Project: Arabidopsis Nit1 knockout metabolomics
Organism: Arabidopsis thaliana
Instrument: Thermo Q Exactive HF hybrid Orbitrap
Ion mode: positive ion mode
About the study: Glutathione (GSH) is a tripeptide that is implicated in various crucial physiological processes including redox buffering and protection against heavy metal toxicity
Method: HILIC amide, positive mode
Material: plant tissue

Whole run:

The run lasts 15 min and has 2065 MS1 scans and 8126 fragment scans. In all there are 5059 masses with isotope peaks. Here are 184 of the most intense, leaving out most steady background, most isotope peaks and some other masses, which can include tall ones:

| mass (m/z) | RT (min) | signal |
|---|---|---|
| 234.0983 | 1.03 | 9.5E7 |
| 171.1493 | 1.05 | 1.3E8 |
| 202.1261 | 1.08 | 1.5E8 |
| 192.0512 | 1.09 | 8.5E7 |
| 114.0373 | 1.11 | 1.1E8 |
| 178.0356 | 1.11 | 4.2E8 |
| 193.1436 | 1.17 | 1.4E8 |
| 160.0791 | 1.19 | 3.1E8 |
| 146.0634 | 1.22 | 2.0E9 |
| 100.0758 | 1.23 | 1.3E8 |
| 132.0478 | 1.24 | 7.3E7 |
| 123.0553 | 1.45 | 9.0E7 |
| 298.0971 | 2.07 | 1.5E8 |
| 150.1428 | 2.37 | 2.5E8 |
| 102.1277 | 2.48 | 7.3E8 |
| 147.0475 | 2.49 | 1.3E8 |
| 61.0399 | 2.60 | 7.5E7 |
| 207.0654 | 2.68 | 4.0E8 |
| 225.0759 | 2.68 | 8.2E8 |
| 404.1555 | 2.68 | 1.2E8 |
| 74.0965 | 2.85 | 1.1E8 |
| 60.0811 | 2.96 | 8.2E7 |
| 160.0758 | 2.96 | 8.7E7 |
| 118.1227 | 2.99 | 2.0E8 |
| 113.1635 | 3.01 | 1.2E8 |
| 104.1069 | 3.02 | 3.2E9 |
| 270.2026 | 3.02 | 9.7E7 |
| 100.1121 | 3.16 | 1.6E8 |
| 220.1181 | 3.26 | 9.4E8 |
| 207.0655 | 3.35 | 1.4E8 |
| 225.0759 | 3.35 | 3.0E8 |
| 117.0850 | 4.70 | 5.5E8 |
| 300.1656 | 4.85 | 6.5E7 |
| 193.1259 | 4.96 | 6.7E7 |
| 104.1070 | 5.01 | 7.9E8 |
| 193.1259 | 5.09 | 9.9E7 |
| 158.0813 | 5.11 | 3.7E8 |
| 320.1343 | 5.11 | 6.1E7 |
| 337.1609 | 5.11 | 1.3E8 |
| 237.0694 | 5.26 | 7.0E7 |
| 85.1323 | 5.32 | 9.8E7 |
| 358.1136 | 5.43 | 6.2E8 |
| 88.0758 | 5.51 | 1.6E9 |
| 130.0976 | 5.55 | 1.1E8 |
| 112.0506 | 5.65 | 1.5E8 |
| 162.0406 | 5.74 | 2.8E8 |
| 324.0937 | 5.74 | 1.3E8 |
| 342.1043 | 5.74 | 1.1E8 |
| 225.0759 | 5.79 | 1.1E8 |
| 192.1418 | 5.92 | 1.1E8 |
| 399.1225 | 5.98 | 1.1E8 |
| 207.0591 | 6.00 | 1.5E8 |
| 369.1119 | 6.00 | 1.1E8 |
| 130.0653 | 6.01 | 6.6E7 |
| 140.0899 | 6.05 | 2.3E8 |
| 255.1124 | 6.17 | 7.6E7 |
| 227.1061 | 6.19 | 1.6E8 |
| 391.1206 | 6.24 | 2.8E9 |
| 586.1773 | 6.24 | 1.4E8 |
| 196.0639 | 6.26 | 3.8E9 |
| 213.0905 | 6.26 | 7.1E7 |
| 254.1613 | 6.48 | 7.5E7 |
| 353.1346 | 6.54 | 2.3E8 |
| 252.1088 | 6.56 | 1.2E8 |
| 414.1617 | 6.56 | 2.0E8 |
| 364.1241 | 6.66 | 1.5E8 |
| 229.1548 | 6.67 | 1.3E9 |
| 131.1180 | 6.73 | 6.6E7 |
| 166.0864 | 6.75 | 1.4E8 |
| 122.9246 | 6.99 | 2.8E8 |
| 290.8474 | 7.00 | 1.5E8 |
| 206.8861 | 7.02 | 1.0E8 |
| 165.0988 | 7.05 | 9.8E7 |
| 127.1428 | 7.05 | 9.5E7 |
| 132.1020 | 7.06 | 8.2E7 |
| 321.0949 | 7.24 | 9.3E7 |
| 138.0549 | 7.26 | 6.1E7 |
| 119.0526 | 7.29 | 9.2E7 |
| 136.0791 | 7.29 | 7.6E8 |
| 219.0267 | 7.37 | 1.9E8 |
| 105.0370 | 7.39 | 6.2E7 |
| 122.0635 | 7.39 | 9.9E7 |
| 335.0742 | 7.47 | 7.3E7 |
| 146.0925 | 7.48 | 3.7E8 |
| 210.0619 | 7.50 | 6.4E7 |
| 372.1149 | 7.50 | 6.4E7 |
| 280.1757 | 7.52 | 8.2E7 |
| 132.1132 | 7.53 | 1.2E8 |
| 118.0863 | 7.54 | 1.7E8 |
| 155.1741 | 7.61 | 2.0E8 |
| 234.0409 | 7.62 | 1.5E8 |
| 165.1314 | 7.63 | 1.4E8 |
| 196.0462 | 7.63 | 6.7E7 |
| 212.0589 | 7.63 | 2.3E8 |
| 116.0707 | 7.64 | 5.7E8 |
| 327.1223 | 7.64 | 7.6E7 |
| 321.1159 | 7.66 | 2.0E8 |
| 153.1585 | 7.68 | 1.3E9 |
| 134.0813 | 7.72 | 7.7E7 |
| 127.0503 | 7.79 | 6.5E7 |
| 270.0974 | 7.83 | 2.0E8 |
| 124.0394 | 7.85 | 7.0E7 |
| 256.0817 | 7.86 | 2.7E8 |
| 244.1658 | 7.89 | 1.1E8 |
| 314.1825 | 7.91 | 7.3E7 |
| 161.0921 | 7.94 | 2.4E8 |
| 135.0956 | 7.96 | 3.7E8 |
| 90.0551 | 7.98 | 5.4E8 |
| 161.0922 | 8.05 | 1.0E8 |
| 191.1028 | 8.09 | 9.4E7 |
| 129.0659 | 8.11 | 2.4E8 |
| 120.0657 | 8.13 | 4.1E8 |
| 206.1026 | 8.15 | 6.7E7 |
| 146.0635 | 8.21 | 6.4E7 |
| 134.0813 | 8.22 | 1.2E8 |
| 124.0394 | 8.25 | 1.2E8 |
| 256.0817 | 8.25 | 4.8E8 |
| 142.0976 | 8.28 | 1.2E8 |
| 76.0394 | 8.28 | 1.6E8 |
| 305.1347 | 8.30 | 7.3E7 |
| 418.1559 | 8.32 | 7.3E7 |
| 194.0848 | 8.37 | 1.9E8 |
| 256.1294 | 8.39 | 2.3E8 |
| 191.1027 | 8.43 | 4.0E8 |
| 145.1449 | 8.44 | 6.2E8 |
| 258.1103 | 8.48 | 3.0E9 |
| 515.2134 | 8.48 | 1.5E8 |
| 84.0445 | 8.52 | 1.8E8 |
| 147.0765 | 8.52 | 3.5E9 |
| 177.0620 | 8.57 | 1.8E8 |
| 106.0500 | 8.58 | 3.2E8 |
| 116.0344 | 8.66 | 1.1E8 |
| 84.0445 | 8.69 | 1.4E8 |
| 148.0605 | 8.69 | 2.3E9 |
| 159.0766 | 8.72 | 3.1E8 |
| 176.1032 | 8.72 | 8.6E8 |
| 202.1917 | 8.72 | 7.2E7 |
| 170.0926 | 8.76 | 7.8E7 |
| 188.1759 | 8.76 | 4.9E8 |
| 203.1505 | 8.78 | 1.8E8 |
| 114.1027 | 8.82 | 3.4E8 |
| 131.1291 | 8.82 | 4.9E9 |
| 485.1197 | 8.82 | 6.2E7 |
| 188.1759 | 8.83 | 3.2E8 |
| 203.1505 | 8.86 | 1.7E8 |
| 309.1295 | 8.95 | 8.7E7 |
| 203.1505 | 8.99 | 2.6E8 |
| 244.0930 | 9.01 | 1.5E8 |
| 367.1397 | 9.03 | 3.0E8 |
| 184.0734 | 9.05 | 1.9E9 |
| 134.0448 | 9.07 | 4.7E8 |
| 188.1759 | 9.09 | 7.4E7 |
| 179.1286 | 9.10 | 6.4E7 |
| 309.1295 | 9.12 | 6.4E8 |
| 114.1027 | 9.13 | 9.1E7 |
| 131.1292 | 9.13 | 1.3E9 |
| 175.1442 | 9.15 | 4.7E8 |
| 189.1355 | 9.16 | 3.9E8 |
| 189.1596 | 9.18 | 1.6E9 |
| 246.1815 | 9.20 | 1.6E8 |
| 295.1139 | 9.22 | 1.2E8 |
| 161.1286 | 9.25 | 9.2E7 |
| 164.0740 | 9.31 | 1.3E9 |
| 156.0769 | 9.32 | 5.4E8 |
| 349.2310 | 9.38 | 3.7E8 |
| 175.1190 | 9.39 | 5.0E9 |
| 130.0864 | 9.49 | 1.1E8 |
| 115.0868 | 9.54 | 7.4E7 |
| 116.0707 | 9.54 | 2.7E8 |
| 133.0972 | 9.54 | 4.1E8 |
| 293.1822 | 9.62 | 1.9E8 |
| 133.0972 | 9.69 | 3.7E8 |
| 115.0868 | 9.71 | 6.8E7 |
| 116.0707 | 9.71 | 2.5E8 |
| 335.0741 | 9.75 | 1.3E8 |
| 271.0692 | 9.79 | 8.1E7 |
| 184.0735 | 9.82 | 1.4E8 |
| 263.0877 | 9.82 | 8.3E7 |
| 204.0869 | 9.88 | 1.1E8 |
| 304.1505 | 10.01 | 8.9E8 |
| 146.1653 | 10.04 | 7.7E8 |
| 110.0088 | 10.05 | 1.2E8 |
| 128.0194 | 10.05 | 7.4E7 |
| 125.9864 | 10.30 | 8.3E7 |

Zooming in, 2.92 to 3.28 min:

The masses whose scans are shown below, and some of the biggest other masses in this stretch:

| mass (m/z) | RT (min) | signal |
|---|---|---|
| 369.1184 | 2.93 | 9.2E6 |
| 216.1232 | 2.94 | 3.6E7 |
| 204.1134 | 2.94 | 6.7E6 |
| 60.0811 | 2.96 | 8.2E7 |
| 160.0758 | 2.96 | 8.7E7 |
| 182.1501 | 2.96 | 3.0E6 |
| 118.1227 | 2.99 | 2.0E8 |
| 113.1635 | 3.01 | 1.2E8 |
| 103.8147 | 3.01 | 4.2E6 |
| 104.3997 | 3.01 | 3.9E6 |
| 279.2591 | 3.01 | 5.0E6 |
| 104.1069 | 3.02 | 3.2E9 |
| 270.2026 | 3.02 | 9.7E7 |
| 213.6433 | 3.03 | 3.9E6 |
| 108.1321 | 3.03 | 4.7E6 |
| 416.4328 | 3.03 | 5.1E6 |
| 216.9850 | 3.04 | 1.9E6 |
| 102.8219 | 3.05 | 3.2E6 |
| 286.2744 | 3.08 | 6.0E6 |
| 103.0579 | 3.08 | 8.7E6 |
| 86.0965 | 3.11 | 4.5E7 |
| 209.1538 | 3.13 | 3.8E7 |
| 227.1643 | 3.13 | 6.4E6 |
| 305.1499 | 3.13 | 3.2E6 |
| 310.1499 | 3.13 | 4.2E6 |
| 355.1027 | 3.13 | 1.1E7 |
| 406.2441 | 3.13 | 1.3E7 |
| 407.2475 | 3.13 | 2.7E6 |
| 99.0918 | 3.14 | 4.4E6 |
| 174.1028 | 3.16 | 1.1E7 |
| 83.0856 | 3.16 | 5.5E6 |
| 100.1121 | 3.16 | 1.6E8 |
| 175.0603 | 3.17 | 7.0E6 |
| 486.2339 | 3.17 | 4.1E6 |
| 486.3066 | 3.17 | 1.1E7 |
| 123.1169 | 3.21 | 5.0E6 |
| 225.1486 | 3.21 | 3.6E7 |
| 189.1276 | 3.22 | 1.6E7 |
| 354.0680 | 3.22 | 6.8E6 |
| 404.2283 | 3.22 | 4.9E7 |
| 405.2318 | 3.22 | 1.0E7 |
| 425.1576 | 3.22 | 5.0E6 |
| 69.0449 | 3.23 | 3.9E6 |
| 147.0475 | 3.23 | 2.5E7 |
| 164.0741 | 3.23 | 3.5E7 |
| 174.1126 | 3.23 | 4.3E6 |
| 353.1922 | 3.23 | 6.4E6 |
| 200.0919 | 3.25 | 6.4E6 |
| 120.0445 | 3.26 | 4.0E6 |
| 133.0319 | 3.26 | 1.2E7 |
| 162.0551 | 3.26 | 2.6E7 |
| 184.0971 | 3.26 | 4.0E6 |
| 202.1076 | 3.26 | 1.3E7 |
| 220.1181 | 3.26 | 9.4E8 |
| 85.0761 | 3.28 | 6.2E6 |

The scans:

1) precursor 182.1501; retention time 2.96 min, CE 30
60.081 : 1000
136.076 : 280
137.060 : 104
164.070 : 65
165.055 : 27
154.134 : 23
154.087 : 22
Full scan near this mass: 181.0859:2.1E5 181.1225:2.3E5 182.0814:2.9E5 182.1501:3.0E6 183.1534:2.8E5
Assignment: Fragments with one fitting formula: 60.081 C3H10N+. No formula scored well. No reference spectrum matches.

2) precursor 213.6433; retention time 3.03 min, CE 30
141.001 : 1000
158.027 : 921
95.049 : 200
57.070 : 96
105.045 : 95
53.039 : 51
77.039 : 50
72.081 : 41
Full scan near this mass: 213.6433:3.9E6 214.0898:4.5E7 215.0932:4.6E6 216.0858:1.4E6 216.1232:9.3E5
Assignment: No formula scored well. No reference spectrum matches. The spectrum may be mixed.

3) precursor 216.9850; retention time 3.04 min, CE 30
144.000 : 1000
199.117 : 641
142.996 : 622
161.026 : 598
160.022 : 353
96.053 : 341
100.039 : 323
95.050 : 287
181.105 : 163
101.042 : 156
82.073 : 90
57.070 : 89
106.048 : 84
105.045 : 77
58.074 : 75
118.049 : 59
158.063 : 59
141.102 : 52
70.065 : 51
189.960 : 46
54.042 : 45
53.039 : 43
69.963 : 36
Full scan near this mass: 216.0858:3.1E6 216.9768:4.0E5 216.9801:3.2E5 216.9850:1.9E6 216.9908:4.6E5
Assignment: No formula scored well. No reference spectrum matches.

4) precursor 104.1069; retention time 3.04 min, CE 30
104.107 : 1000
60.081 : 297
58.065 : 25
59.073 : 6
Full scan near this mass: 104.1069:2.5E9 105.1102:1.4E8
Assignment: Best structure, with high confidence: Choline, C[N+](C)(C)CCO (C5H14NO, [M]+). Class: Organonitrogen compounds.
Peak assignments: 104.107 precursor; 60.081 C3H10N+ protonated trimethylamine; 58.065 C3H8N+ dimethyliminium
Possible structures for C5H14NO [M]+ (probability): Choline, C[N+](C)(C)CCO 0.93; not listed 0.07

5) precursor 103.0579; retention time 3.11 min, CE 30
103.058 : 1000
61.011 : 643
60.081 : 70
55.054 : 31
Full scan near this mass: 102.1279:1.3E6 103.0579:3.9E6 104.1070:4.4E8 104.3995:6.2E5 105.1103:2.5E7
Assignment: Best ion formula, uncertain: C5H11S+.
Peak assignments: 103.058 precursor; 61.011 C2H5S+ loss of C3H6; 55.054 C4H7+ loss of CH4S

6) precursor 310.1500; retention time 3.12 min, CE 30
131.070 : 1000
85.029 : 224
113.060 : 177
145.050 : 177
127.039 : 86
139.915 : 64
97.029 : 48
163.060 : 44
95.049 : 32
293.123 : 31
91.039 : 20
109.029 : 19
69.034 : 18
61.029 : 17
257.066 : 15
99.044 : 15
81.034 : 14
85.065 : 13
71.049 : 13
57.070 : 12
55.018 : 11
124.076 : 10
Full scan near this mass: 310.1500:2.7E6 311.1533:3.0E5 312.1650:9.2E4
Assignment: Ion C12H24NO8+, likely [M+NH4]+ of C12H20O8; structure open.
Peak assignments: 163.060 C6H11O5+; 145.050 C6H9O4+; 131.070 C6H11O3+; 127.039 C6H7O3+; 113.060 C6H9O2+; 97.029 C5H5O2+; 85.029 C4H5O2+

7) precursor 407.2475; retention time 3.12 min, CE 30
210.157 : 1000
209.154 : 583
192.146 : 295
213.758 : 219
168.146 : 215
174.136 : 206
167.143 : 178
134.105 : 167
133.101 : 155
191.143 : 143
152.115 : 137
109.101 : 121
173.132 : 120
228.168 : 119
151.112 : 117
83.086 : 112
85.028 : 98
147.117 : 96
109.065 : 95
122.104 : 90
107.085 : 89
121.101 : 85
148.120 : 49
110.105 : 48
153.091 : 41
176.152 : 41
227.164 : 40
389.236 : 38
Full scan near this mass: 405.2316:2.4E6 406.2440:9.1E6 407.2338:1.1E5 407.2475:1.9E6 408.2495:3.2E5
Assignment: Best ion formula, uncertain: C19H36NO8+. What was isolated is the M+1 isotope of that ion.

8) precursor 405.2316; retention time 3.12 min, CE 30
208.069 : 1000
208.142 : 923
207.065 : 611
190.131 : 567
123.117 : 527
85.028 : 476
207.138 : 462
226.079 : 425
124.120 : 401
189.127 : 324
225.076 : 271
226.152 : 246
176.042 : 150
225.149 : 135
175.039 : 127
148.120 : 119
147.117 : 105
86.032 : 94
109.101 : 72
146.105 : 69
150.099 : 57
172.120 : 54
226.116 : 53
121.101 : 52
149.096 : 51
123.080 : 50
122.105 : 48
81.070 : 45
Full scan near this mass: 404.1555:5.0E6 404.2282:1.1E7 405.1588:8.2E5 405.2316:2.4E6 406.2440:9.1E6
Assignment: Ion formula C19H34NO8+; adduct and structure open. What was isolated is the M+1 isotope of that ion.

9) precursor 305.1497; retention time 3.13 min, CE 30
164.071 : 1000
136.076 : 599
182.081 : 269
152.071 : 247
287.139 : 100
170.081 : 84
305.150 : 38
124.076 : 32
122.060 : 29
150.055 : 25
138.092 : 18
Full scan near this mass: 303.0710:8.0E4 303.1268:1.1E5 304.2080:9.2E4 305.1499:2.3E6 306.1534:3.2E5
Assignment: Ion formula C16H21N2O4+; adduct and structure open. Class: Pyridines and derivatives.
Peak assignments: 305.150 precursor; 287.139 C16H19N2O3+ loss of H2O; 182.081 C9H12NO3+; 170.081 C8H12NO3+; 164.071 C9H10NO2+; 152.071 C8H10NO2+; 136.076 C8H10NO+

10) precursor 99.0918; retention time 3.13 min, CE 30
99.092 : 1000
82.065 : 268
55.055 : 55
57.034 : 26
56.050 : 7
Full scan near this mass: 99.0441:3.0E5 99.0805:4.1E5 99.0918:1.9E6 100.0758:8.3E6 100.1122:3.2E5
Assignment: Ion formula C5H11N2+; adduct and structure open.
Peak assignments: 99.092 precursor; 82.065 C5H8N+ loss of NH3; 55.055 C4H7+ loss of CH4N2
Possible structures for C5H10N2 [M+H]+ (probability): 5-aminopentanenitrile, N#CCCCCN 0.15; 3-methylbut-2-enimidamide, CC(C)=CC(=N)N 0.04; not listed 0.81

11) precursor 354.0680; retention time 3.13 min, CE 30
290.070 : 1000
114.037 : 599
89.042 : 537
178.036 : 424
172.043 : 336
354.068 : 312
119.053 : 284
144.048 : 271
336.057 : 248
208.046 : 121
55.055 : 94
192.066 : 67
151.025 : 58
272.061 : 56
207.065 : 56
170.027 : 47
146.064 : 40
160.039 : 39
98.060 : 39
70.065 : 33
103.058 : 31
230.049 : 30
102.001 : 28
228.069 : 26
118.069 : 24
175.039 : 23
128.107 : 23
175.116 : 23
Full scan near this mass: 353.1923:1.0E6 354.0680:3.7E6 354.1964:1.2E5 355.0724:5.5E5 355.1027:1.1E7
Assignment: Precursor loses H2O to 336.057, C6H8O6 to 178.036. Ranked ion formulas (unconfirmed): C12H20NO7S2+, score 0.65. Assuming C12H20NO7S2+: assigned ions: 336.057 C12H18NO6S2+, 290.070 C11H16NO6S+, 207.065 C11H11O4+, 192.066 C10H10NO3+, 172.043 C7H10NO2S+, 170.027 C7H8NO2S+, 151.025 C5H11OS2+, 146.064 C6H12NOS+, 144.048 C6H10NOS+, 119.053 C5H11OS+, 114.037 C5H8NS+, 89.042 C4H9S+, 55.055 C4H7+. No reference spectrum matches.

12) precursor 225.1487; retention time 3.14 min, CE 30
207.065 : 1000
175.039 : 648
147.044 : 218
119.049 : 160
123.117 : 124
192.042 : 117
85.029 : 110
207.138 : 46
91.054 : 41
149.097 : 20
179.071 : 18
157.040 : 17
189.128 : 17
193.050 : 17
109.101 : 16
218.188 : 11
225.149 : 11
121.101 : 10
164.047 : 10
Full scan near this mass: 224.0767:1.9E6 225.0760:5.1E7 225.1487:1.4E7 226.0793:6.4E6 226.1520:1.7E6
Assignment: Ion formula C13H21O3+; adduct and structure open. This ion alone may not settle the call. Much of the strong signal is not assigned to this ion. The spectrum may be mixed.

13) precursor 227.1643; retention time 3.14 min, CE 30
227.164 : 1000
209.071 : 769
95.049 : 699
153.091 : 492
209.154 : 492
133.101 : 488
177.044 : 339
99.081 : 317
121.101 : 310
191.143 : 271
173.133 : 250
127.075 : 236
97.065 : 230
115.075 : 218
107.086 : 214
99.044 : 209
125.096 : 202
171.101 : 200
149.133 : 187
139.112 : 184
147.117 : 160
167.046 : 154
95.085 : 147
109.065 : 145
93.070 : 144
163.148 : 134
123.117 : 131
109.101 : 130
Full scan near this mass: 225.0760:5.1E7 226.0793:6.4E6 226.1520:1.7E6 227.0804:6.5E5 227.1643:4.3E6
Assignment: Ion C13H23O3+, likely [M+H]+ of C13H22O3; structure open.
Peak assignments: 227.164 precursor; 209.154 C13H21O2+ loss of H2O; 191.143 C13H19O+ loss of 2 H2O; 173.133 C13H17+ loss of 3 H2O; 171.101 C9H15O3+ loss of C4H8; 163.148 C12H19+ loss of CH2O2 + H2O; 153.091 C9H13O2+ loss of C4H10O; 149.133 C11H17+ loss of C2H6O3; 147.117 C11H15+; 139.112 C9H15O+ loss of C4H8O2; 133.101 C10H13+; 127.075 C7H11O2+; 125.096 C8H13O+; 123.117 C9H15+; 121.101 C9H13+; 115.075 C6H11O2+; 109.101 C8H13+; 109.065 C7H9O+; 107.086 C8H11+; 99.081 C6H11O+; 99.044 C5H7O2+; 97.065 C6H9O+; 95.085 C7H11+; 95.049 C6H7O+; 93.070 C7H9+

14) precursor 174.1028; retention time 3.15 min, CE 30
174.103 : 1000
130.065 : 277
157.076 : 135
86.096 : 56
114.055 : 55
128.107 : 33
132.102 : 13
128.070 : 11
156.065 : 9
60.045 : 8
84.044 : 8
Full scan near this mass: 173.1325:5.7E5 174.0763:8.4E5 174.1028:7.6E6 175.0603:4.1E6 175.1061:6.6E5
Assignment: Ion C10H12N3+, likely [M+H]+ of C10H11N3; structure open.
Peak assignments: 174.103 precursor; 157.076 C10H9N2+ loss of NH3; 130.065 C9H8N+ loss of CH4N2
Possible structures for C10H11N3 [M+H]+ (probability): 2-(1H-indol-3-yl)ethanimidamide, N=C(N)Cc1c[nH]c2ccccc12 0.44; not listed 0.56

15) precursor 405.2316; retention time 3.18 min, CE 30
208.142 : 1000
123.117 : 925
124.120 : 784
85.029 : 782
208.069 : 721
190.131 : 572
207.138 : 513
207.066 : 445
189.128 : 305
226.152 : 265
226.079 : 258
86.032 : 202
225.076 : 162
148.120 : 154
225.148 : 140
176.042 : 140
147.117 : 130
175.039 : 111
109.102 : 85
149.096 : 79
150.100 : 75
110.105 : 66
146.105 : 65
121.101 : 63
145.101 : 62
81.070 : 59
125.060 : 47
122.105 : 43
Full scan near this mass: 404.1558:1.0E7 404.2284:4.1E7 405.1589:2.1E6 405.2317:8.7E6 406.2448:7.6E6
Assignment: Ion formula C19H34NO8+; adduct and structure open. What was isolated is the M+1 isotope of that ion.

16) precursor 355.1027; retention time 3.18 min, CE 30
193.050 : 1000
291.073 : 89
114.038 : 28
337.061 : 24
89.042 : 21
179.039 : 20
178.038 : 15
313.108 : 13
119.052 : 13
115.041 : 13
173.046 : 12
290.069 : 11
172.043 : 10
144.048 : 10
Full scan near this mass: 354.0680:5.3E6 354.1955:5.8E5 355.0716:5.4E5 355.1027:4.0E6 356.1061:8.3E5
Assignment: Tentatively Scopolin, COc1cc2ccc(=O)oc2cc1OC1OC(CO)C(O)C(O)C1O or a related isomer (C16H18O9, [M+H]+). Class: Coumarins and derivatives. A better scan would help confirm this.
Peak assignments: 193.050 C10H9O4+

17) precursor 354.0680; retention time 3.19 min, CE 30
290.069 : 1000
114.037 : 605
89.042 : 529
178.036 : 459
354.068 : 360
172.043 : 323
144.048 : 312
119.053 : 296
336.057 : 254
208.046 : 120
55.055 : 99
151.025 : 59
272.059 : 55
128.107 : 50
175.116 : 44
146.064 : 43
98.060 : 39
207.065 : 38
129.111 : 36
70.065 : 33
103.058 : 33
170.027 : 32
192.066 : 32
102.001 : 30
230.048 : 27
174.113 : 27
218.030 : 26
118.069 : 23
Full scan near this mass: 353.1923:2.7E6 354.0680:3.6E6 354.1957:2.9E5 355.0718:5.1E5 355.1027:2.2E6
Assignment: Precursor loses H2O to 336.057, C6H8O6 to 178.036. Ranked ion formulas (unconfirmed): C12H20NO7S2+, score 0.59. Assuming C12H20NO7S2+: peaks explained: 336.057 C12H18NO6S2+, 290.069 C11H16NO6S+, 272.059 C11H14NO5S+, 172.043 C7H10NO2S+, 151.025 C5H11OS2+, 146.064 C6H12NOS+, 144.048 C6H10NOS+, 128.107 C7H14NO+, 119.053 C5H11OS+, 114.037 C5H8NS+, 89.042 C4H9S+, 55.055 C4H7+. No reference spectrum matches.

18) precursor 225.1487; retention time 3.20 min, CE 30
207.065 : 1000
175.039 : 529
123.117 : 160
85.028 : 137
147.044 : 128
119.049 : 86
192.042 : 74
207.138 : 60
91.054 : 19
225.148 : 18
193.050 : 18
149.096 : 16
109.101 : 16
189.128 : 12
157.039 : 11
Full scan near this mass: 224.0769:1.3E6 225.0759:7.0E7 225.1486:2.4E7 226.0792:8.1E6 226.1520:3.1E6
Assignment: Best ion formula, uncertain: C13H21O3+. This ion alone may not settle the call. Much of the strong signal is not assigned to this ion. The spectrum may be mixed.

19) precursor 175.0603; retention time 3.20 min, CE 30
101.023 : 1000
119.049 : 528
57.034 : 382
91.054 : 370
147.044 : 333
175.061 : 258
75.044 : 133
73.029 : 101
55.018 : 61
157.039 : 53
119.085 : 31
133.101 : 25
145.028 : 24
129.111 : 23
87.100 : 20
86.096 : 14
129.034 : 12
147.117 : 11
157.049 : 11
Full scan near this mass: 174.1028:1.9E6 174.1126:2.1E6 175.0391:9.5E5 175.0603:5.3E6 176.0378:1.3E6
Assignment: Ion formula C7H11O5+; adduct and structure open.
Peak assignments: 175.061 precursor; 101.023 C4H5O3+ loss of C3H6O2; 75.044 C3H7O2+; 73.029 C3H5O2+; 57.034 C3H5O+; 55.018 C3H3O+

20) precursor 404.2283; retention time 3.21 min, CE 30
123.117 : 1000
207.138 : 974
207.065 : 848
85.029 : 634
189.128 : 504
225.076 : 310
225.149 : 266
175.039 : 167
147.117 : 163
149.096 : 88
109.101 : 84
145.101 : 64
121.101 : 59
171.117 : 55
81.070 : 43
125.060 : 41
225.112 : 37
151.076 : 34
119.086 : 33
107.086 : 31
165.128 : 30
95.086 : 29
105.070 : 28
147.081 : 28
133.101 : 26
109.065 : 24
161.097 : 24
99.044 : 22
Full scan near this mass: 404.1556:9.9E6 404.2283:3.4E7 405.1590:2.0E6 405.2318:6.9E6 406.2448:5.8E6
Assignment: Ion C19H34NO8+, likely [M+NH4]+ of C19H30O8; structure open.
Peak assignments: 225.149 C13H21O3+; 207.138 C13H19O2+; 207.065 C11H11O4+; 189.128 C13H17O+; 175.039 C10H7O3+; 171.117 C13H15+; 149.096 C10H13O+; 147.117 C11H15+; 145.101 C11H13+; 125.060 C7H9O2+; 123.117 C9H15+; 121.101 C9H13+; 109.101 C8H13+; 85.029 C4H5O2+; 81.070 C6H9+

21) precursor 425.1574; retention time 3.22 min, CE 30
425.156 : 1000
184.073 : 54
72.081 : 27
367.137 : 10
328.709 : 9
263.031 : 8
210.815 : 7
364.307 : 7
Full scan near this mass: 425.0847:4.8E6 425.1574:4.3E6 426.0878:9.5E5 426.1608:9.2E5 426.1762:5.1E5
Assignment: Fragments with one fitting formula: 72.081 C4H10N+. No formula scored well. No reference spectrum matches. The spectrum may be mixed.

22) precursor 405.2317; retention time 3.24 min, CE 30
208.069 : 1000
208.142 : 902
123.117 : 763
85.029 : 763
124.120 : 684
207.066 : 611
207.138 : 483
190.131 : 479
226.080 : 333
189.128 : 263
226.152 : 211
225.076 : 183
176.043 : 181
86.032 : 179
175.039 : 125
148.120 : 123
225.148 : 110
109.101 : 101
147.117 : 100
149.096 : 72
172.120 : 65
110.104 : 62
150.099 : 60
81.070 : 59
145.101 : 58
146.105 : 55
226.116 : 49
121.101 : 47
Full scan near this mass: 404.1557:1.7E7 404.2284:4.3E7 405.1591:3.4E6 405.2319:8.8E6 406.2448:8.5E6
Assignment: Ion formula C19H34NO8+; adduct and structure open. What was isolated is the M+1 isotope of that ion.

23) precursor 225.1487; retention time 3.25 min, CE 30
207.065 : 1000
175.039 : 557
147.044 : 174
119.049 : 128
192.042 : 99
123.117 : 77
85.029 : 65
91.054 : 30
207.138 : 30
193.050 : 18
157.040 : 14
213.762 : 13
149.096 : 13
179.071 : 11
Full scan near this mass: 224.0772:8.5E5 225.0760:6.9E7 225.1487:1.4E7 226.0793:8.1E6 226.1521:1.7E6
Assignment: Ion formula C13H21O3+; adduct and structure open. This ion alone may not settle the call. Much of the strong signal is not assigned to this ion. The spectrum may be mixed.

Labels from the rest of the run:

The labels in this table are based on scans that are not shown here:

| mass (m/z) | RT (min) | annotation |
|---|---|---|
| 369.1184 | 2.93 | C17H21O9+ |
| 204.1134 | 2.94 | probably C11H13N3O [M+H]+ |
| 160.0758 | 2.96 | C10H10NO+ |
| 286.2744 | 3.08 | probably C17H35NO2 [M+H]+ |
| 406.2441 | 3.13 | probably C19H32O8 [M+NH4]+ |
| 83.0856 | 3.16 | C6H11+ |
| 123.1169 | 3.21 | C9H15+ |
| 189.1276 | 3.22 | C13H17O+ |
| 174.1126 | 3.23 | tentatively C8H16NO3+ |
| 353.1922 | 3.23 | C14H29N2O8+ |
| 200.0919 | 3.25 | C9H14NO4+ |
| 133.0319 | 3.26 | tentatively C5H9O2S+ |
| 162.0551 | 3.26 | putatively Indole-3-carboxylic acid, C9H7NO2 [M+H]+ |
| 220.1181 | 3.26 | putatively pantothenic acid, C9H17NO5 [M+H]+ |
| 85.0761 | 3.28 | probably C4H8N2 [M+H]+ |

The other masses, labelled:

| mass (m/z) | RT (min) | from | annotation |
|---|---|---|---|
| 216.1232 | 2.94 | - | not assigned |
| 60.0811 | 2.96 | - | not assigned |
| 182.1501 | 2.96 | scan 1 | not assigned |
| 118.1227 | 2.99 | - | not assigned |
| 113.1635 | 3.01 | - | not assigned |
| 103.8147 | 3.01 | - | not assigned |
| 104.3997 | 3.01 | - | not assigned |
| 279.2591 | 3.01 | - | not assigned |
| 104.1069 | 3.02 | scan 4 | Choline, C5H14NO [M]+ |
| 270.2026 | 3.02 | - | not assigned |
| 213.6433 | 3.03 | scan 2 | not assigned |
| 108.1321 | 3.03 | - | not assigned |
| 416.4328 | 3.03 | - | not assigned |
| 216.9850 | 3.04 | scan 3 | not assigned |
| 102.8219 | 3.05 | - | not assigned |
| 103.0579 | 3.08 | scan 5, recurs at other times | tentatively C5H11S+ (perhaps background, or a peak's tail) |
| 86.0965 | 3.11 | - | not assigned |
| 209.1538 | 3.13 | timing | probably [M+H-H2O]+ of the molecule that gives 227.1643 (C13H22O3) |
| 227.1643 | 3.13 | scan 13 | probably C13H22O3 [M+H]+ |
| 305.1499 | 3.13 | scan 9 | C16H21N2O4+ |
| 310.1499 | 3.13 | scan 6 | probably C12H20O8 [M+NH4]+ |
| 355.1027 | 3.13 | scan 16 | tentatively Scopolin or an isomer, C16H18O9 [M+H]+ |
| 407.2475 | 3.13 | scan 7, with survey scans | probably an isotope peak of 406.2441 |
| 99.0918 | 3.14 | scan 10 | C5H11N2+ |
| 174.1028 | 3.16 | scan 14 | probably C10H11N3 [M+H]+ |
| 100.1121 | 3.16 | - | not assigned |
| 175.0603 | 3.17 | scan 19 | C7H11O5+ |
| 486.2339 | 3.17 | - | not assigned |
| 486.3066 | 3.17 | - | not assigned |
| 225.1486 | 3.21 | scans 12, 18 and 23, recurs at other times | probably C13H21O3+ (the spectrum may be mixed) (perhaps background, or a peak's tail) |
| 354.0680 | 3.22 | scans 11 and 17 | not assigned |
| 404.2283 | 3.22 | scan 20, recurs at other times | probably C19H30O8 [M+NH4]+ (perhaps background, or a peak's tail) |
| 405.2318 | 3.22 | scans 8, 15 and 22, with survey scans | probably an isotope peak of 404.2283 |
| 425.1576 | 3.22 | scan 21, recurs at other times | not assigned (perhaps background, or a peak's tail) |
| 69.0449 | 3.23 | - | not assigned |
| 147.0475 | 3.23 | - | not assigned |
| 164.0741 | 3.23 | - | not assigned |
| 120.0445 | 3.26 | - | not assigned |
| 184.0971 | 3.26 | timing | probably [M+H-2H2O]+ of the molecule that gives 220.1181 (putatively pantothenic acid) |
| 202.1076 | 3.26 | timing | probably [M+H-H2O]+ of the molecule that gives 220.1181 (putatively pantothenic acid) |

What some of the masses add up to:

- At 3.13 min, 2 masses probably come from one molecule, C13H22O3: 227.1643 [M+H]+ and 209.1538 [M+H-H2O]+.
- At 3.26 min, 3 masses probably come from one molecule, putatively pantothenic acid (C9H17NO5): 220.1181 [M+H]+, 202.1076 [M+H-H2O]+ and 184.0971 [M+H-2H2O]+.